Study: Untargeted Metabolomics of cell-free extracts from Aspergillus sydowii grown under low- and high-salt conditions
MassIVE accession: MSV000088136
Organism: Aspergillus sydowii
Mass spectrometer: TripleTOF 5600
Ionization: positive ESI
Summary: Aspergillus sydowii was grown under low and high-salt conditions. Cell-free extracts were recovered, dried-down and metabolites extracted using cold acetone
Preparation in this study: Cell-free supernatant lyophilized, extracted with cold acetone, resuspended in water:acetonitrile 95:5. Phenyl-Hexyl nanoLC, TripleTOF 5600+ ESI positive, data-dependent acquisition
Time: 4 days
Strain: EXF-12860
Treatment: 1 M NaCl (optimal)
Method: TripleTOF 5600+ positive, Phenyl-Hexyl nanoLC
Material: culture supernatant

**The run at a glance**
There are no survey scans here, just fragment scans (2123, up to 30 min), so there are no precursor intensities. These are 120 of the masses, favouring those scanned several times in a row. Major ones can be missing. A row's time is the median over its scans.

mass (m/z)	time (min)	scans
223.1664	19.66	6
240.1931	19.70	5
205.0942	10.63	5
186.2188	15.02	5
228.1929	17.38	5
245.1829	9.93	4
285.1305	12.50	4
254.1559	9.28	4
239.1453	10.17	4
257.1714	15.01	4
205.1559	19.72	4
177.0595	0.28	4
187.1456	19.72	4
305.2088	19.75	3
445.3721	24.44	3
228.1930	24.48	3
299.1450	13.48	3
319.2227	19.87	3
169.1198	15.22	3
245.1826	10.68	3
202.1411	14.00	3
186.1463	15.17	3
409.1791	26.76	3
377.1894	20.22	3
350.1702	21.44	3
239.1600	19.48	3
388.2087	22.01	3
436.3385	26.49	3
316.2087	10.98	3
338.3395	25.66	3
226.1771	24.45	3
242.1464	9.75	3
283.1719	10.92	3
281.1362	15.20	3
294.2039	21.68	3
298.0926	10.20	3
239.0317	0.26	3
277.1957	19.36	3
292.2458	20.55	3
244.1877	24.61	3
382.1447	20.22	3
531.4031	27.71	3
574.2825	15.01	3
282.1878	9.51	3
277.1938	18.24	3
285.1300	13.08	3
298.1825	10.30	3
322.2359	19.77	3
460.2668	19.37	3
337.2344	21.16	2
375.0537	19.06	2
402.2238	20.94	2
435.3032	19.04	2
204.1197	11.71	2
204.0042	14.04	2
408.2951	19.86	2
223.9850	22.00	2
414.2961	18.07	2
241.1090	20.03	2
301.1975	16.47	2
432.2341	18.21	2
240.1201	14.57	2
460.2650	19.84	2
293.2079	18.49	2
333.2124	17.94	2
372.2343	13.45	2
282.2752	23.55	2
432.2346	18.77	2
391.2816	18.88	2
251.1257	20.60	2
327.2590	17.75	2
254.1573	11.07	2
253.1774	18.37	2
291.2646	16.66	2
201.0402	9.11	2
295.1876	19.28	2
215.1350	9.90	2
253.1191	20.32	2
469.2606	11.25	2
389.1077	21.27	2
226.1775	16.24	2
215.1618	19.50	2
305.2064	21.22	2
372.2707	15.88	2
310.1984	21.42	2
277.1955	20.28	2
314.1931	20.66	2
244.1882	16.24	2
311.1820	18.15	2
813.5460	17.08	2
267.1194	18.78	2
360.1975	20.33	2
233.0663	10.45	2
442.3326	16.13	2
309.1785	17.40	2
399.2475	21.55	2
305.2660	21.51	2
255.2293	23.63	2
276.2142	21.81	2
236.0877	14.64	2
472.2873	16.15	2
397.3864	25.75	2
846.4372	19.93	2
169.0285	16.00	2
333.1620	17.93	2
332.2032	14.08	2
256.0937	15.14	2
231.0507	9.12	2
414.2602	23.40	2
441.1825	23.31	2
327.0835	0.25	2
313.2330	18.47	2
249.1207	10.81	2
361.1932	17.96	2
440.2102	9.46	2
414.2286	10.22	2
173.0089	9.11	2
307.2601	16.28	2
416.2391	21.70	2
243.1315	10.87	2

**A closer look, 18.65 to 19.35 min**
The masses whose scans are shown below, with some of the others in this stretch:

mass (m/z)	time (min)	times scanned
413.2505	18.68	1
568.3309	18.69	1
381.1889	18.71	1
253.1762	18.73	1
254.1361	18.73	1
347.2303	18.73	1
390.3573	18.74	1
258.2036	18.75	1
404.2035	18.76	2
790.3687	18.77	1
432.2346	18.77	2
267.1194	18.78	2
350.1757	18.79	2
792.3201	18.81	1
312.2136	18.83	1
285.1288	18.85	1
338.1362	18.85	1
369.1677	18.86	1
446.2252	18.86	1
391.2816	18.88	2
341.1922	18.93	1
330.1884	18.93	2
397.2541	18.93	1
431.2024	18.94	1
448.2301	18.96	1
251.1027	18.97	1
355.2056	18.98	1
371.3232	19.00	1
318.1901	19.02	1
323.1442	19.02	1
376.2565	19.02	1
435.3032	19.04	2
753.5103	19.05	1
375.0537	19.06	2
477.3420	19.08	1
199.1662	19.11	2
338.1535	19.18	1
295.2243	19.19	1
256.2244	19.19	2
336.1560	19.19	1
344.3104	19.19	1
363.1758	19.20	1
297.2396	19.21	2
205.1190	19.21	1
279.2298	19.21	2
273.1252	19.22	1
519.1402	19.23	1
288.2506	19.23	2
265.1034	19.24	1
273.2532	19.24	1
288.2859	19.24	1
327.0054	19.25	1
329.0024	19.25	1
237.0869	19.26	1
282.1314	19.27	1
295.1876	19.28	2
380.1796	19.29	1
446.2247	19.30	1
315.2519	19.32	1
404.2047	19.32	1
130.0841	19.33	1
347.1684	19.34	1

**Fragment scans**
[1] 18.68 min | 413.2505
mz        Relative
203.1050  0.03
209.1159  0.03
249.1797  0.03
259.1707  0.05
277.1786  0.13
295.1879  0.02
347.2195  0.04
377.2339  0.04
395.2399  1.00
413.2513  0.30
Losses from the precursor: H2O to 395.2399. Candidate ion formulas, none certain: C20H38NaO7+, score 0.43.

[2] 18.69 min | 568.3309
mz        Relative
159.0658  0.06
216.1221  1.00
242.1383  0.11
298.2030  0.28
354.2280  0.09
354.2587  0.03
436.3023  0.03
Candidate ion formulas, none certain: C26H50NO12+, score 0.20.

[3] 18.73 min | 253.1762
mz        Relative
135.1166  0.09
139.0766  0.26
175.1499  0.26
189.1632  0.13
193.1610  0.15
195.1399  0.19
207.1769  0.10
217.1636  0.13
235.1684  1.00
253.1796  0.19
Ion C15H25O3+, likely [M+H]+ of C15H24O3; structure open. (p = 0.94).
Fragment ions:
  253.1796: precursor
  235.1684: C15H23O2+ loss of H2O
  207.1769: C14H23O+ loss of CH2O2
  195.1399: C12H19O2+ loss of C3H6O
  193.1610: C13H21O+ loss of C2H4O2
  189.1632: C14H21+ loss of CH2O2 + H2O
  175.1499: C13H19+ loss of C2H6O3
  139.0766: C8H11O2+
  135.1166: C10H15+

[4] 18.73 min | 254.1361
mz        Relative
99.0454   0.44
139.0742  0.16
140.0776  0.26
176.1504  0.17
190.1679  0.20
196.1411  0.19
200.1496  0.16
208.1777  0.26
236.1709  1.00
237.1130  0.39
Ion formula probably C13H20NO4+. A better scan would help confirm this. Much of the strong signal is not assigned to this ion.

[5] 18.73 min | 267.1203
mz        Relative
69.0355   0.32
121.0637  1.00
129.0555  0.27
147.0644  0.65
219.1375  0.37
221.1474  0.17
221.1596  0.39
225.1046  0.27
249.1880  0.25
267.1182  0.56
Losses from the precursor: C6H10O4 to 121.0637.

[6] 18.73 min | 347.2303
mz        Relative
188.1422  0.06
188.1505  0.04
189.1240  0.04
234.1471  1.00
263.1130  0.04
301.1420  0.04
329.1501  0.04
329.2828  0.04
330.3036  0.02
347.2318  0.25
Ion formula probably C20H31N2O3+. (p = 0.54).
Fragment ions:
  347.2318: precursor
  234.1471: C14H20NO2+
  188.1422: C13H18N+

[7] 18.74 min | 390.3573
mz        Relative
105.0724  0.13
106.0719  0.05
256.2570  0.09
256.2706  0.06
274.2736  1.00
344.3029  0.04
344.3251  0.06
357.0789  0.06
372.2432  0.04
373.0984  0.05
Candidate ion formulas, none certain: C22H48NO4+, score 0.18.

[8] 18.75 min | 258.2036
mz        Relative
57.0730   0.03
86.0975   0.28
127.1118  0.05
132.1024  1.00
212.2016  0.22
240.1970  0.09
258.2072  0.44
Ion C14H28NO3+, likely [M+H]+ of C14H27NO3; structure open. (p = 0.98).
Fragment ions:
  258.2072: precursor
  240.1970: C14H26NO2+ loss of H2O
  212.2016: C13H26NO+ loss of CH2O2
  132.1024: C6H14NO2+
  127.1118: C8H15O+
  86.0975: C5H12N+
Candidates for C14H27NO3 [M+H]+, with the chance of each:
  14% Leu-C8:0, CCCCCCCC(=O)NC(CC(C)C)C(=O)O
  6% 3-methyl-2-(octanoylamino)pentanoic acid, CCCCCCCC(=O)NC(C(=O)O)C(C)CC (in silico)
  80% something else

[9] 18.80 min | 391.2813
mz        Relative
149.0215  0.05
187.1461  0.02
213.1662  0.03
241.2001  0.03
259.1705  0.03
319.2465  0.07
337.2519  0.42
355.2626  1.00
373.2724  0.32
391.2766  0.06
Ion C24H39O4+, likely [M+H]+ of C24H38O4; structure open. (p = 0.90). Class: Steroids and steroid derivatives.
Fragment ions:
  373.2724: C24H37O3+ loss of H2O
  355.2626: C24H35O2+ loss of 2 H2O
  337.2519: C24H33O+ loss of 3 H2O
Candidates, with the chance of each:
  10% cholic acid, CC(CCC(=O)O)C1CCC2C3C(O)CC4CC(O)CCC4(C)C3CC(O)C12C as [M+H-H2O]+
  5% 7alpha-hydroxy-3-oxo-5beta-cholan-24-oate, CC(CCC(=O)O)C1CCC2C3C(O)CC4CC(=O)CCC4(C)C3CCC12C as [M+H]+
  4% 3a,7k-chenodeoxy-cholic-acid, CC(CCC(=O)O)C1CCC2C3C(=O)CC4CC(O)CCC4(C)C3CCC12C as [M+H]+
  81% something else

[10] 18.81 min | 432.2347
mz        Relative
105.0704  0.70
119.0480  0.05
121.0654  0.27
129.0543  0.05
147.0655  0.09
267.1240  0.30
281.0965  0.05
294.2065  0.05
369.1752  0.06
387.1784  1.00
Losses from the precursor: C2H7N to 387.1784. Candidate ion formulas, none certain: C19H34N3O8+, score 0.08.

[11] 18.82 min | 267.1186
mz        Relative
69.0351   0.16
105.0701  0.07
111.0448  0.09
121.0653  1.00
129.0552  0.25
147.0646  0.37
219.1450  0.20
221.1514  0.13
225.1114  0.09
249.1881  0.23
By mass alone: 69.0351 C4H5O+. Candidate ion formulas, none certain: C9H19N2O7+, score 0.13.

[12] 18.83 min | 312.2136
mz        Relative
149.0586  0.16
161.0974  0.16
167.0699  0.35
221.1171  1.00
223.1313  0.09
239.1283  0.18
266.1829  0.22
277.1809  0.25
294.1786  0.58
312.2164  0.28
Ion formula probably C17H30NO4+. A better scan would help confirm this.

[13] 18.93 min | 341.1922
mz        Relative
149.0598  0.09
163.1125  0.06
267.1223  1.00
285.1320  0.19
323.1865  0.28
Ion C18H29O6+, likely [M+H]+ of C18H28O6; structure open. (p = 0.96).
Fragment ions:
  323.1865: C18H27O5+ loss of H2O
  285.1320: C14H21O6+ loss of C4H8
  267.1223: C14H19O5+ loss of C4H10O
  163.1125: C11H15O+
  149.0598: C9H9O2+
Candidates for C18H28O6 [M+H]+, with the chance of each:
  21% CC(C)(C)c1cc(CCC(=O)OCC(CO)(CO)CO)ccc1O (in silico)
  79% something else

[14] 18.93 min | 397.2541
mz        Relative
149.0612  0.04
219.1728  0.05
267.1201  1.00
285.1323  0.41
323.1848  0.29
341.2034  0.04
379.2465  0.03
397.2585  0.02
[M+H]+ of C22H36O6, probably CC(C)(C)c1cc(CCC(=O)OCC(CO)(CO)CO)cc(C(C)(C)C)c1O. (p = 0.74).
Fragment ions:
  397.2585: precursor
  323.1848: C18H27O5+ loss of C4H10O
  285.1323: C14H21O6+
  267.1201: C14H19O5+
  219.1728: C15H23O+ (*Cc1cc(C(C)(C)C)c(O)c(C(C)(C)C)c1)
  149.0612: C9H9O2+
Candidates for C22H36O6 [M+H]+, with the chance of each:
  74% CC(C)(C)c1cc(CCC(=O)OCC(CO)(CO)CO)cc(C(C)(C)C)c1O
  26% something else

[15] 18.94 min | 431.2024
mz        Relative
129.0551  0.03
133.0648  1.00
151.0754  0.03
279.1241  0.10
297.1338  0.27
Ion C24H31O7+, likely [M+H]+ of C24H30O7; structure open. (p = 0.91).
Fragment ions:
  297.1338: C15H21O6+
  279.1241: C15H19O5+
  133.0648: C9H9O+

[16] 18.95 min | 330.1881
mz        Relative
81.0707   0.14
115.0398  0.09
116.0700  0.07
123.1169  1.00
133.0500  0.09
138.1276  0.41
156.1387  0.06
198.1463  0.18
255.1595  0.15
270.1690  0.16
Ion C16H28NO6+, likely [M+H]+ of C16H27NO6; structure open. (p = 0.98).
Fragment ions:
  270.1690: C14H24NO4+ loss of C2H4O2
  255.1595: C14H23O4+ loss of C2H5NO2
  156.1387: C9H18NO+
  138.1276: C9H16N+
  133.0500: C5H9O4+
  123.1169: C9H15+
  116.0700: C5H10NO2+
  115.0398: C5H7O3+
  81.0707: C6H9+

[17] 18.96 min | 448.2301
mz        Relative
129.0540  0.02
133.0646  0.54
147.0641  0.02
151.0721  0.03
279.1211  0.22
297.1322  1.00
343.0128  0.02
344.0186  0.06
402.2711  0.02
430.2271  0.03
Comes out with scan 15, and together they fit one molecule, C24H30O7, as [M+H]+ there and [M+NH4]+ here. That would make the ion C24H34NO7+.
Fragment ions:
  297.1322: C15H21O6+
  279.1211: C15H19O5+
  133.0646: C9H9O+

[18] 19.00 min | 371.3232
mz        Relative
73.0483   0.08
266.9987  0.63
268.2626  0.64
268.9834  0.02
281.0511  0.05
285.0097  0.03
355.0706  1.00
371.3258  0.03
Reads as siloxane background ion. (p = 0.95)

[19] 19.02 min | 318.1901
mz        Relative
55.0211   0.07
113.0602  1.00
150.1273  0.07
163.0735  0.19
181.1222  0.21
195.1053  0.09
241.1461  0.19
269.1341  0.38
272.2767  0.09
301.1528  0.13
Ion C15H28NO6+, likely [M+NH4]+ of C15H24O6; structure open. A better scan would help confirm this. (p = 0.90).
Fragment ions:
  241.1461: C13H21O4+ loss of C2H7NO2
  181.1222: C11H17O2+
  150.1273: C10H16N+
  113.0602: C6H9O2+

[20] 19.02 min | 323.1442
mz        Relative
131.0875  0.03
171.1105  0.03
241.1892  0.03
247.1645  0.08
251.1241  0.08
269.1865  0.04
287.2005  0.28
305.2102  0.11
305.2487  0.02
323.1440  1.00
Comes out with scan 19, and the two masses fit one molecule, C15H24O6, as [M+NH4]+ there and [M+Na]+ here. That would make the ion C15H24NaO6+.

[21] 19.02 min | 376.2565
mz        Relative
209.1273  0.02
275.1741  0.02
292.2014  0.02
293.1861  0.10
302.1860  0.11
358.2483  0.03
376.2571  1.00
[M+H]+ of C21H33N3O3, probably CC(C)(C)C(=O)Nc1cc(NC(=O)C(C)(C)C)cc(NC(=O)C(C)(C)C)c1. (p = 0.76). Class: Benzene and substituted derivatives.
Fragment ions:
  376.2571: precursor
  358.2483: C21H32N3O2+ loss of H2O
  302.1860: C17H24N3O2+ loss of C4H10O
  293.1861: C16H25N2O3+ loss of C5H9N
  292.2014: C16H26N3O2+ (*Nc1cc(NC(=O)C(C)(C)C)cc(NC(=O)C(C)(C)C)c1)
  275.1741: C16H23N2O2+ (*c1cc(NC(=O)C(C)(C)C)cc(NC(=O)C(C)(C)C)c1)
  209.1273: C11H17N2O2+
Candidates for C21H33N3O3 [M+H]+, with the chance of each:
  76% CC(C)(C)C(=O)Nc1cc(NC(=O)C(C)(C)C)cc(NC(=O)C(C)(C)C)c1
  24% something else

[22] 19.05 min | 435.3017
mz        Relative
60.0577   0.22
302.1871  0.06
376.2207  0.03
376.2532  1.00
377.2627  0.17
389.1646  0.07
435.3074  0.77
Candidate ion formulas, none certain: C28H39N2O2+, score 0.20.

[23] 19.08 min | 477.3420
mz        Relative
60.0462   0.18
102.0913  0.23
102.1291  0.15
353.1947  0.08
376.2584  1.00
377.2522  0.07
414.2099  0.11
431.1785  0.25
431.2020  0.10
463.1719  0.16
By mass alone: 102.1291 C6H16N+, 60.0462 C2H6NO+.

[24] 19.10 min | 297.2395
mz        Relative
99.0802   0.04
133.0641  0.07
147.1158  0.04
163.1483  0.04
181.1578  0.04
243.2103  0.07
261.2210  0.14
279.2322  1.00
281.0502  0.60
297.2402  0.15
Ion formula C18H33O3+; adduct and structure open. (p = 1.00).
Fragment ions:
  297.2402: precursor
  279.2322: C18H31O2+ loss of H2O
  261.2210: C18H29O+ loss of 2 H2O
  243.2103: C18H27+ loss of 3 H2O
  133.0641: C9H9O+
  99.0802: C6H11O+

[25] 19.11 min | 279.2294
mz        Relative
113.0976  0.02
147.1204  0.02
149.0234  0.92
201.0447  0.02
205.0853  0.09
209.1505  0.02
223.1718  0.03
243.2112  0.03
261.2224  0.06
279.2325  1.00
Ion formula probably C18H31O2+. A better scan would help confirm this.

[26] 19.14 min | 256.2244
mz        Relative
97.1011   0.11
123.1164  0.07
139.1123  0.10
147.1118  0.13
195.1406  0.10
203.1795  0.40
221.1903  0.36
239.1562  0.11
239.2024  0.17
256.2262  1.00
Ion formula C15H30NO2+; adduct and structure open. (p = 0.99).
Fragment ions:
  256.2262: precursor
  239.2024: C15H27O2+ loss of NH3
  221.1903: C15H25O+ loss of H2O + NH3
  203.1795: C15H23+ loss of 2 H2O + NH3
  139.1123: C9H15O+
  123.1164: C9H15+
  97.1011: C7H13+
Candidates for C15H26O2 [M+NH4]+, with the chance of each:
  9% 1-oxacyclohexadec-7-en-2-one, O=C1CCCCC=CCCCCCCCCO1
  6% 15-methyl-1-oxacyclopentadec-12-en-2-one, CC1CC=CCCCCCCCCCC(=O)O1
  85% something else

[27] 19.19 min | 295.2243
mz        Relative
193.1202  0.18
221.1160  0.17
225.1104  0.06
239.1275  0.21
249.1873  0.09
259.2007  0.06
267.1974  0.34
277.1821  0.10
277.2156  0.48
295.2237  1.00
Ion C18H31O3+, likely [M+H]+ of C18H30O3; structure open. A better scan would help confirm this. (p = 0.81).
Fragment ions:
  295.2237: precursor
  277.2156: C18H29O2+ loss of H2O
  267.1974: C16H27O3+ loss of C2H4
  249.1873: C16H25O2+ loss of C2H6O

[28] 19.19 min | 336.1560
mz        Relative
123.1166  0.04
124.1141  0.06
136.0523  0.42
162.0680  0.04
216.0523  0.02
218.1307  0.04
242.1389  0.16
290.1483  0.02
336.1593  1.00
Candidate ion formulas, none certain: C16H22N3O5+, score 0.59; C14H27NO6P+, score 0.13. Top candidate: [M+H]+ of C16H21N3O5. Assuming C16H22N3O5+: assigned ions: 242.1389 C12H20NO4+, 124.1141 C8H14N+, 123.1166 C9H15+.

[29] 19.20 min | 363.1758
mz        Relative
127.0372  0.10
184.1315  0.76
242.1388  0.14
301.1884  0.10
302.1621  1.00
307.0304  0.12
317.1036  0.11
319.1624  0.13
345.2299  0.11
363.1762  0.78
Candidate ion formulas, none certain: C15H27N2O8+, score 0.39; C19H27N2O3S+, score 0.09.

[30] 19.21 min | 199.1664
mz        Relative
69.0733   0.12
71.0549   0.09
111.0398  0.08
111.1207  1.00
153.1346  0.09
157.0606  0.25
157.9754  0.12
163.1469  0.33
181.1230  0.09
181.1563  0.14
Losses from the precursor: H2O to 181.1563, 2 H2O to 163.1469.

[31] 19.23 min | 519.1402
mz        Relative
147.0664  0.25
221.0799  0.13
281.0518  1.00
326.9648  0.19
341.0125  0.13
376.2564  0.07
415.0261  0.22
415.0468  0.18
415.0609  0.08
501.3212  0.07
Reads as siloxane background ion. (p = 0.95)

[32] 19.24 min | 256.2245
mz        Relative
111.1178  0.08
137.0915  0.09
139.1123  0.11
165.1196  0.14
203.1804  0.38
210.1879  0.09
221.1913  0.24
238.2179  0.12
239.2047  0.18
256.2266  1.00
Ion formula probably C15H30NO2+. (p = 0.57).
Fragment ions:
  256.2266: precursor
  238.2179: C15H28NO+ loss of H2O
  221.1913: C15H25O+ loss of H2O + NH3
  210.1879: C13H24NO+ loss of C2H6O
  203.1804: C15H23+ loss of 2 H2O + NH3
  139.1123: C9H15O+
  111.1178: C8H15+

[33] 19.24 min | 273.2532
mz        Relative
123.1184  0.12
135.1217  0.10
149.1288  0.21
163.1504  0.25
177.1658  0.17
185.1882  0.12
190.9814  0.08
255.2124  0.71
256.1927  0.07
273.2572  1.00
Ion formula probably C15H33N2O2+. This ion alone may not settle the call.

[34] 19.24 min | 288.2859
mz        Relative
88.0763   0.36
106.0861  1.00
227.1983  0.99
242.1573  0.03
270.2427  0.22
Ion formula C17H38NO2+; adduct and structure open. (p = 0.98)

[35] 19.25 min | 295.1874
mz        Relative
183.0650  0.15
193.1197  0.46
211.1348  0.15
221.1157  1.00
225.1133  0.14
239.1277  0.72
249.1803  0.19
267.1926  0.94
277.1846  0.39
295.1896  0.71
Ion C17H27O4+, likely [M+H]+ of C17H26O4; structure open. A better scan would help confirm this. (p = 0.78).
Fragment ions:
  295.1896: precursor
  267.1926: C16H27O3+ loss of CO
  239.1277: C13H19O4+ loss of C4H8
  225.1133: C12H17O4+ loss of C5H10
  221.1157: C13H17O3+ loss of C4H10O
  211.1348: C12H19O3+ loss of C5H8O
  183.0650: C9H11O4+

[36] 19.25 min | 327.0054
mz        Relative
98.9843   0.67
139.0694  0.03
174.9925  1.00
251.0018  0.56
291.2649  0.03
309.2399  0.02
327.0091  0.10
Ion formula probably C9H19Cl3O4P+.

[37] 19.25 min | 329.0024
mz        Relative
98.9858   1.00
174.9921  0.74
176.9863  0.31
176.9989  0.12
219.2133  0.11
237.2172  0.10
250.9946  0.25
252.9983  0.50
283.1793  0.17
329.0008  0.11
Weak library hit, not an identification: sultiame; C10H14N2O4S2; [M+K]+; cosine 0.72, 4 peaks.

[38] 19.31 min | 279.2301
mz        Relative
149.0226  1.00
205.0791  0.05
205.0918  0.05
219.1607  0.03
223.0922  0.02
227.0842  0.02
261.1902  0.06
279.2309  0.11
Ion formula probably C18H31O2+. A better scan would help confirm this. Much of the strong signal is not assigned to this ion.

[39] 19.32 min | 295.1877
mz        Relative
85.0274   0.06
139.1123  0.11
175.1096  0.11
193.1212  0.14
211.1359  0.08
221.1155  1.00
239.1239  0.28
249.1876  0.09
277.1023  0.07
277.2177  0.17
Ion C17H27O4+, likely [M+H]+ of C17H26O4; structure open. (p = 0.81).
Fragment ions:
  249.1876: C16H25O2+ loss of CH2O2
  221.1155: C13H17O3+ loss of C4H10O
  193.1212: C12H17O2+
  139.1123: C9H15O+
  85.0274: C4H5O2+

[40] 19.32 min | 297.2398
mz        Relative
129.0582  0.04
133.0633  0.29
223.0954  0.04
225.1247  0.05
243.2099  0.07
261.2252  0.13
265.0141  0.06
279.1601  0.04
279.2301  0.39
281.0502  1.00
Ion formula C18H33O3+; adduct and structure open. A better scan would help confirm this. Much of the strong signal is not assigned to this ion.

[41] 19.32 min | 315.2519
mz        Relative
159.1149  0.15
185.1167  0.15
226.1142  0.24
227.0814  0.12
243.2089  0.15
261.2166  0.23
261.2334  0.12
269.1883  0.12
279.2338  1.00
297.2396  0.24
Ion C18H35O4+, likely [M+H]+ of C18H34O4; structure open. (p = 0.73). Class: Fatty Acyls.
Fragment ions:
  297.2396: C18H33O3+ loss of H2O
  279.2338: C18H31O2+ loss of 2 H2O
  243.2089: C18H27+
  185.1167: C10H17O3+

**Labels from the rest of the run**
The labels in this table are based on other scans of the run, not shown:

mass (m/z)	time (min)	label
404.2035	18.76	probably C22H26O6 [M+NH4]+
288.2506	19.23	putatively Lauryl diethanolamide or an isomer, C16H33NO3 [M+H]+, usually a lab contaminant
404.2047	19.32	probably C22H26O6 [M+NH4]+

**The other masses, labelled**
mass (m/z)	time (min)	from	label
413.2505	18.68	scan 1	unlabelled
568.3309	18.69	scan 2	unlabelled
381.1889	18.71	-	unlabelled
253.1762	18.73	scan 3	probably C15H24O3 [M+H]+
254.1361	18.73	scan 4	tentatively C13H20NO4+ (the spectrum may be mixed)
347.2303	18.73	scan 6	tentatively C20H31N2O3+
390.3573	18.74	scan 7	unlabelled
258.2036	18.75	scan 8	probably C14H27NO3 [M+H]+
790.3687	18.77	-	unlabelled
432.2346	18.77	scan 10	unlabelled
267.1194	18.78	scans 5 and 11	unlabelled
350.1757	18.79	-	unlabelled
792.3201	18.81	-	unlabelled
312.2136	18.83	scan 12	tentatively C17H30NO4+
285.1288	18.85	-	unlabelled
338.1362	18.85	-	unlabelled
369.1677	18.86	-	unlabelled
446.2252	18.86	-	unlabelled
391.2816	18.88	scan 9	probably C24H38O4 [M+H]+
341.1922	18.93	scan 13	probably C18H28O6 [M+H]+
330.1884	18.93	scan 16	probably C16H27NO6 [M+H]+
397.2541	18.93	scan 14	likely CC(C)(C)c1cc(CCC(=O)OCC(CO)(CO)CO)cc(C(C)(C)C)c1O, C22H36O6 [M+H]+, usually a lab contaminant
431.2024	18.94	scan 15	probably C24H30O7 [M+H]+
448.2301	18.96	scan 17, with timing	probably [M+NH4]+ of the molecule that gives 431.2024 (C24H30O7)
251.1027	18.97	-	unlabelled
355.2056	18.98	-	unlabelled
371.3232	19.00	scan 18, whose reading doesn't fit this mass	unlabelled
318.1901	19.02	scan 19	probably C15H24O6 [M+NH4]+
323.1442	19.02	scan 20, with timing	probably [M+Na]+ of the molecule that gives 318.1901 (C15H24O6)
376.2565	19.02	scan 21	likely CC(C)(C)C(=O)Nc1cc(NC(=O)C(C)(C)C)cc(NC(=O)C(C)(C)C)c1, C21H33N3O3 [M+H]+, usually a lab contaminant
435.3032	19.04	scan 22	unlabelled
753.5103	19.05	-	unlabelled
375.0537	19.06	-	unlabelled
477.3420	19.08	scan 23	unlabelled
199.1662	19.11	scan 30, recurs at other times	unlabelled (perhaps background, or a peak's tail)
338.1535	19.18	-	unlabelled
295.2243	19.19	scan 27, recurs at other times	probably C18H30O3 [M+H]+ (perhaps background, or a peak's tail)
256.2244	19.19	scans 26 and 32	C15H30NO2+
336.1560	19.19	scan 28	unlabelled
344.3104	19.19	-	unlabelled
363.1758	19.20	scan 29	unlabelled
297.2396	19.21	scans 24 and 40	C18H33O3+
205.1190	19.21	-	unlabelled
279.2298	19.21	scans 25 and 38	tentatively C18H31O2+
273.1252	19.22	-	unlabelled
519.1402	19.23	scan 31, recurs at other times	probably a siloxane background ion (perhaps background, or a peak's tail)
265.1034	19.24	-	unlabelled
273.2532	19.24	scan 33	tentatively C15H33N2O2+
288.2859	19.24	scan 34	C17H38NO2+
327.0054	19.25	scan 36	tentatively C9H19Cl3O4P+
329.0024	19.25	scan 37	unlabelled
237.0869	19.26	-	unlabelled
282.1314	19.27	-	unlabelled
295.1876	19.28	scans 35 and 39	probably C17H26O4 [M+H]+
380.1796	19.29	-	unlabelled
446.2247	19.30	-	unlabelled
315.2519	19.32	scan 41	probably C18H34O4 [M+H]+
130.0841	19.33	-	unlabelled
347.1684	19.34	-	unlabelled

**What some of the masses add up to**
- At 18.94 min, 2 masses probably come from one molecule, C24H30O7: 431.2024 [M+H]+ and 448.2301 [M+NH4]+.
- At 19.02 min, 2 masses probably come from one molecule, C15H24O6: 318.1901 [M+NH4]+ and 323.1442 [M+Na]+.